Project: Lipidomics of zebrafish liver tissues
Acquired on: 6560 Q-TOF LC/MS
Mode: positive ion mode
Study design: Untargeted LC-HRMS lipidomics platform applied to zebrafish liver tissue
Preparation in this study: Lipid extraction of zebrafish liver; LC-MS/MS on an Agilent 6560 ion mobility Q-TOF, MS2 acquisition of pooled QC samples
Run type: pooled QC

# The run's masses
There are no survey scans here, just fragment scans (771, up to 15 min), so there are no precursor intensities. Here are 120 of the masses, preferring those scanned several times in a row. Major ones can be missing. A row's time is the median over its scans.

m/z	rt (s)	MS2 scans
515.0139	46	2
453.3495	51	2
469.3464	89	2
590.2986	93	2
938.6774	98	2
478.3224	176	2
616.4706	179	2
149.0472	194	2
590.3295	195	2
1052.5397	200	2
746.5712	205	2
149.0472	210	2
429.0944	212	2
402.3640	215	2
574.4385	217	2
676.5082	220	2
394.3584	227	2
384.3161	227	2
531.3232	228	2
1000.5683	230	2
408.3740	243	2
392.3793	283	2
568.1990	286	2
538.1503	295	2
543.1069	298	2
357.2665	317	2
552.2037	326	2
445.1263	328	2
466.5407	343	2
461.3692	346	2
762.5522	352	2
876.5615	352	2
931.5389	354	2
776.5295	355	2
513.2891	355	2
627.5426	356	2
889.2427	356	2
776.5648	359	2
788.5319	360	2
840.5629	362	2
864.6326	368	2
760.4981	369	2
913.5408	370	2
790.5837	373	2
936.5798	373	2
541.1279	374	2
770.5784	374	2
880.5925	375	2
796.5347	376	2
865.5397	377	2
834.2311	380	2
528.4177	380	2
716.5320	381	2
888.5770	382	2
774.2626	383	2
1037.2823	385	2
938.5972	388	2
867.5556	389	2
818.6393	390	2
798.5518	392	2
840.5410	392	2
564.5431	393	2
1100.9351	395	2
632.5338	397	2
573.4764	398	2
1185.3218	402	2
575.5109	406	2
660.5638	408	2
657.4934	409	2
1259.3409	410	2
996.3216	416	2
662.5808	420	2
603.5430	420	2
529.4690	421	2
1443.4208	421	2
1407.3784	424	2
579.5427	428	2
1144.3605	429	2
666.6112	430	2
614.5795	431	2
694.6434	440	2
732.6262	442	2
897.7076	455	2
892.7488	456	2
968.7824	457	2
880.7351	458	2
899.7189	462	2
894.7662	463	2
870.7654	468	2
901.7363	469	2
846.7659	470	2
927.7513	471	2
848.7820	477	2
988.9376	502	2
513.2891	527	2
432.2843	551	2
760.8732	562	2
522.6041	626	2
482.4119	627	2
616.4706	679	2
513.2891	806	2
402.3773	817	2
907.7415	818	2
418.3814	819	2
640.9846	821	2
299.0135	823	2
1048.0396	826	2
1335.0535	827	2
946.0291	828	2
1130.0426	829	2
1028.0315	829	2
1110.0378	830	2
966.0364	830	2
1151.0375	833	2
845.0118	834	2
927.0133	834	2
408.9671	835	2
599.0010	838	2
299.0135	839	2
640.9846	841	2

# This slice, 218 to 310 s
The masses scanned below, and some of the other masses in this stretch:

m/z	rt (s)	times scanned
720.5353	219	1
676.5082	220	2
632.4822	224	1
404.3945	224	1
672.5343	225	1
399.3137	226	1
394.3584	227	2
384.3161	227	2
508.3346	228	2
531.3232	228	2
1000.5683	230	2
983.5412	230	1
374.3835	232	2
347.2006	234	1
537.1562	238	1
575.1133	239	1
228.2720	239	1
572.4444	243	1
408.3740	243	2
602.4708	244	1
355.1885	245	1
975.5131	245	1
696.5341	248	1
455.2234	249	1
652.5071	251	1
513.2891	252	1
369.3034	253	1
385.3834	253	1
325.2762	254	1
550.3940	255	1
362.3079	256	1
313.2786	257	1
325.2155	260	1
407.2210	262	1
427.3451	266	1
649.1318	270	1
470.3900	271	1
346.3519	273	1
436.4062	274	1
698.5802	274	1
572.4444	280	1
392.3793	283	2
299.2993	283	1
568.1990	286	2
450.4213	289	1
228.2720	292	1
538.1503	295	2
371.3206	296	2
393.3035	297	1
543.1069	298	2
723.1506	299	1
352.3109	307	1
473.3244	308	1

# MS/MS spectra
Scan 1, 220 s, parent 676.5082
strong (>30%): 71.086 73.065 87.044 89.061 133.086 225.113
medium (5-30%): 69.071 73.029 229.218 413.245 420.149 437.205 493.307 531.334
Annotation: Low-mass fragments fit 89.061 C4H9O2+, 87.044 C4H7O2+, 73.065 C4H9O+, 71.086 C5H11+, 69.071 C5H9+. Possible markers: 89.061 (polyethylene glycol unit).

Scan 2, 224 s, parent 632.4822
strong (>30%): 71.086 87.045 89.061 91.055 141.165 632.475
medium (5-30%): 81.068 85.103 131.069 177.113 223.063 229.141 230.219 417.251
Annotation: Low-mass fragments fit 87.045 C4H7O2+, 71.086 C5H11+.

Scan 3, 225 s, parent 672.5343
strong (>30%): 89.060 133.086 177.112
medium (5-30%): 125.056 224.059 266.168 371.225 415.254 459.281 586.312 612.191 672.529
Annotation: Assigned product ions: 177.112 C8H17O4+, 133.086 C6H13O3+, 89.060 C4H9O2+. C34H74NO11+; most likely C34H70O11 as [M+NH4]+. No structure assigned.
Ranked candidates for C34H70O11 [M+NH4]+: 0.28 CCCCCCCCCCCCCCOCCOCCOCCOCCOCCOCCOCCOCCOCCOCCO; 0.05 CCCCCCCCCCCCC(C)OCCOCCOCCOCCOCCOCCOCCOCCOCCOCCO (in silico); 0.67 not listed

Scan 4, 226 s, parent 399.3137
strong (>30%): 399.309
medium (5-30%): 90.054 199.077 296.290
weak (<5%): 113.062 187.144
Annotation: Best ion formula, uncertain: C21H44NaO5+. This ion alone may not settle the call.

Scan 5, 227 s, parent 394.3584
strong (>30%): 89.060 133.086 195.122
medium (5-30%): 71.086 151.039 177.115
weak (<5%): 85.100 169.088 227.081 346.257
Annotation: Peaks explained: 195.122 C8H19O5+, 71.086 C5H11+. C21H48NO5+; most likely C21H44O5 as [M+NH4]+. No structure assigned.
Ranked candidates for C21H44O5 [M+NH4]+: 0.13 2-[2-[2-(2-tridecoxyethoxy)ethoxy]ethoxy]ethanol, CCCCCCCCCCCCCOCCOCCOCCOCCO; 0.06 2-[2-[2-(2-tridecan-7-yloxyethoxy)ethoxy]ethoxy]ethanol, CCCCCCC(CCCCCC)OCCOCCOCCOCCO; 0.04 CCCCCCCCCCCC(C)OCCOCCOCCOCCO (in silico); 0.77 not listed

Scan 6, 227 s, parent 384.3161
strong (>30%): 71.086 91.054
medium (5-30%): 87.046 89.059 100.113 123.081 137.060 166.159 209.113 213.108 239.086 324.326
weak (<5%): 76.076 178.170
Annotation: Best ion formula, uncertain: C22H42NO4+. This scan alone may not settle the call.
Ranked candidates for C22H38O4 [M+NH4]+: 0.10 C=C(C)C(=O)OCCCCCCCCCCCCCCOC(=O)C(=C)C; 0.03 CCC(C)(C)C(=O)OCC(=O)OC(C)(C1CCCCC1)C1CCCCC1; 0.87 not listed

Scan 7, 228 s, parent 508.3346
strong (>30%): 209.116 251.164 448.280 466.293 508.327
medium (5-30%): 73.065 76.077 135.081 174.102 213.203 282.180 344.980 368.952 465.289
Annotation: Low-mass fragments fit 135.081 C9H11O+, 73.065 C4H9O+.

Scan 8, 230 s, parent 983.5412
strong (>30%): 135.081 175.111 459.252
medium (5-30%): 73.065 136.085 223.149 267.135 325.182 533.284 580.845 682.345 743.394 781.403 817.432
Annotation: Low-mass fragments fit 135.081 C9H11O+, 73.065 C4H9O+.

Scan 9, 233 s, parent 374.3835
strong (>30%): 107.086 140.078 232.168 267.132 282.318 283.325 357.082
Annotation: Best ion formula, uncertain: C26H48N+. This scan alone may not settle the call.

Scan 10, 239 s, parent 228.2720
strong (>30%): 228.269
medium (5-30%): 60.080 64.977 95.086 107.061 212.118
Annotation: Unknown.

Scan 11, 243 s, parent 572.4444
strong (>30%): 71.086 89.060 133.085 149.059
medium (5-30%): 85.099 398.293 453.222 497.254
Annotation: Low-mass fragments fit 89.060 C4H9O2+, 71.086 C5H11+. Possible markers: 89.060 (polyethylene glycol unit).

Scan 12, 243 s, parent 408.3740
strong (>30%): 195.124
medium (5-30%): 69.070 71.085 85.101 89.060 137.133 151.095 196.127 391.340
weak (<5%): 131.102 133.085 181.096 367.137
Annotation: Ion formula C22H50NO5+; adduct and structure open. This scan alone may not settle the call.

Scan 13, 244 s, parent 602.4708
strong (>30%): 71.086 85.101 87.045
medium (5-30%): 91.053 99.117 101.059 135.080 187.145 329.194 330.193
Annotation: Low-mass fragments fit 99.117 C7H15+, 87.045 C4H7O2+, 85.101 C6H13+, 71.086 C5H11+.

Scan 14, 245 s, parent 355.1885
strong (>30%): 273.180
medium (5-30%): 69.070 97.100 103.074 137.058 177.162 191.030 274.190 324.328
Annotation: Low-mass fragments fit 97.100 C7H13+, 69.070 C5H9+.

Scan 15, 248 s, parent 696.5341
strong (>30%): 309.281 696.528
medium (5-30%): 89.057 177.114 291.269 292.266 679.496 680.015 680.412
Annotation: Assigned ions: 679.496 C36H71O11+, 291.269 C20H35O+. Ion formula C36H74NO11+; adduct and structure open.

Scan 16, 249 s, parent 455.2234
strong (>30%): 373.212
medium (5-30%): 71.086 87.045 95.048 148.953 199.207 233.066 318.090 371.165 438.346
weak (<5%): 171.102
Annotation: Low-mass fragments fit 87.045 C4H7O2+, 71.086 C5H11+.

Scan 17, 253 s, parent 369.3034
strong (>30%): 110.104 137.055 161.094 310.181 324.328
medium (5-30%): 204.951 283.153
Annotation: Best ion formula, uncertain: C22H41O4+.

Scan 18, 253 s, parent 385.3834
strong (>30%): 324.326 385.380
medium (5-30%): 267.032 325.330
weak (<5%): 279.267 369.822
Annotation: C23H49N2O2+; most likely C23H48N2O2 as [M+H]+. No structure assigned.
Ranked candidates for C23H48N2O2 [M+H]+: 0.49 N,N-dimethyl-3-(octadecanoylamino)propan-1-amine oxide, CCCCCCCCCCCCCCCCCC(=O)NCCC[N+](C)(C)[O-]; 0.51 not listed

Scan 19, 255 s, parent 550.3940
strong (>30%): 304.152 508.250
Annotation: Tentatively the lipid LPC 20:1 (C28H56NO7P, [M+H]+). This scan alone may not settle the call.

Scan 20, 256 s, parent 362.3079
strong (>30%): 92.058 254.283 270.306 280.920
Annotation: Best ion formula, uncertain: C23H40NO2+.

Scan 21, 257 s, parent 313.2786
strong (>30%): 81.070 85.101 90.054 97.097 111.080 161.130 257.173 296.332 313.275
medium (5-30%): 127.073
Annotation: Best ion formula, uncertain: C19H37O3+. This spectrum alone may not be enough to confirm it.

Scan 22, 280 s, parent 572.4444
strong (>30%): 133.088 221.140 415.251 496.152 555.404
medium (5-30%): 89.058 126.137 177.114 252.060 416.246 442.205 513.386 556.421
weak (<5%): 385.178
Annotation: Best ion formula, uncertain: C28H62NO10+. This scan alone may not settle the call.

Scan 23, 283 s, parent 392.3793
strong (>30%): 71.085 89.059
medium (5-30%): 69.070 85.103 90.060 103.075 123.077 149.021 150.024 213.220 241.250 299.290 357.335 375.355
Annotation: Low-mass fragments fit 89.059 C4H9O2+, 71.085 C5H11+, 69.070 C5H9+. Possible markers: 89.059 (polyethylene glycol unit).

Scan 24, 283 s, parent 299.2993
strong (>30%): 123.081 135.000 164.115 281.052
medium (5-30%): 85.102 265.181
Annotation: Low-mass fragments fit 85.102 C6H13+.

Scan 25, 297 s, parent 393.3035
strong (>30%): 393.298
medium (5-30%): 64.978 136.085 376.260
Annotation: Best ion formula, uncertain: C22H42NaO4+. This scan alone may not settle the call.

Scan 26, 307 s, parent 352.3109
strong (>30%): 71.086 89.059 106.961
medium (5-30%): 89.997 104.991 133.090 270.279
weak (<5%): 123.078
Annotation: Assigned product ions: 270.279 C17H36NO+, 71.086 C5H11+. Best ion formula, uncertain: C18H42NO5+.
Ranked candidates for C18H38O5 [M+NH4]+: 0.06 2-[2-[2-(2-decoxyethoxy)ethoxy]ethoxy]ethanol, CCCCCCCCCCOCCOCCOCCOCCO; 0.05 2-[2-[2-(2-decan-2-yloxyethoxy)ethoxy]ethoxy]ethanol, CCCCCCCCC(C)OCCOCCOCCOCCO; 0.04 2-[2-[2-[2-(4-ethyloctoxy)ethoxy]ethoxy]ethoxy]ethanol, CCCCC(CC)CCCOCCOCCOCCOCCO; 0.04 2-[2-[2-[2-(3-methylnonoxy)ethoxy]ethoxy]ethoxy]ethanol, CCCCCCC(C)CCOCCOCCOCCOCCO; 0.81 not listed

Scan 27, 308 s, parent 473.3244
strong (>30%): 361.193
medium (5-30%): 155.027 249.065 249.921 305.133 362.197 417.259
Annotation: C29H46O3P+; most likely C29H45O3P as [M+H]+. No structure assigned.
Ranked candidates for C29H45O3P [M+H]+: 0.25 CC(C)(C)c1ccc(OP(C)(=O)Oc2ccc(C(C)(C)C)cc2C(C)(C)C)c(C(C)(C)C)c1; 0.14 bis(2,4-ditert-butylphenyl) methyl phosphite, COP(Oc1ccc(C(C)(C)C)cc1C(C)(C)C)Oc1ccc(C(C)(C)C)cc1C(C)(C)C; 0.11 Cc1cc(C(C)(C)C)c(OP(O)Oc2ccc(C(C)(C)C)cc2C(C)(C)C)c(C(C)(C)C)c1; 0.50 not listed

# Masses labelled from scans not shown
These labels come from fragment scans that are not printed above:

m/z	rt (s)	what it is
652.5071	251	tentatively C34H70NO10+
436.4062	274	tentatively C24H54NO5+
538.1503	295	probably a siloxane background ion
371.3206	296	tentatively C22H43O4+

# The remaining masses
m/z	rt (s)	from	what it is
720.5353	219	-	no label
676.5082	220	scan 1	no label
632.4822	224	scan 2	no label
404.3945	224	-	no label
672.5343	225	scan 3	probably C34H70O11 [M+NH4]+
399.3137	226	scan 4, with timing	probably [M+Na]+ of the molecule that gives 394.3584 (C21H44O5)
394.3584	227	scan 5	probably C21H44O5 [M+NH4]+
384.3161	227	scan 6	tentatively C22H42NO4+
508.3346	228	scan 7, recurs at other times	no label (perhaps background, or a peak's tail)
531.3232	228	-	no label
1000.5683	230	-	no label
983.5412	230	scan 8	no label
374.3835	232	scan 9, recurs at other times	tentatively C26H48N+ (perhaps background, or a peak's tail)
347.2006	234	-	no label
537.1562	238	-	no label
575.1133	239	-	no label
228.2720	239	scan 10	no label
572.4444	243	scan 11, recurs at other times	no label (perhaps background, or a peak's tail)
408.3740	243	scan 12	probably C22H50NO5+
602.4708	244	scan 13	no label
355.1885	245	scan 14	no label
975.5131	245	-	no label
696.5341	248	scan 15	probably C36H74NO11+
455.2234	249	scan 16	no label
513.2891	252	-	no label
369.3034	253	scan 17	tentatively C22H41O4+
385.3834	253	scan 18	probably C23H48N2O2 [M+H]+
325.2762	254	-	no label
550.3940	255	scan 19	tentatively LPC 20:1, C28H56NO7P [M+H]+
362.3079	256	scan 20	tentatively C23H40NO2+
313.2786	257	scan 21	tentatively C19H37O3+
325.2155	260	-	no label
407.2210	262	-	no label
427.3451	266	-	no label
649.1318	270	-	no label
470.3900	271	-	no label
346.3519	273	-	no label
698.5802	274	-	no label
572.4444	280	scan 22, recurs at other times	tentatively C28H62NO10+ (perhaps background, or a peak's tail)
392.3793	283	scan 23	no label
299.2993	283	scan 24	no label
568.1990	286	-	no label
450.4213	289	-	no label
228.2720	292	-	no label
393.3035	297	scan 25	tentatively C22H42NaO4+
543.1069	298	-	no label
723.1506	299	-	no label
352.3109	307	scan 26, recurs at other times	tentatively C18H42NO5+ (perhaps background, or a peak's tail)
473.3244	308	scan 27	probably C29H45O3P [M+H]+

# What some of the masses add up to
- At 227 s, 2 masses probably come from one molecule, C21H44O5: 394.3584 [M+NH4]+ and 399.3137 [M+Na]+.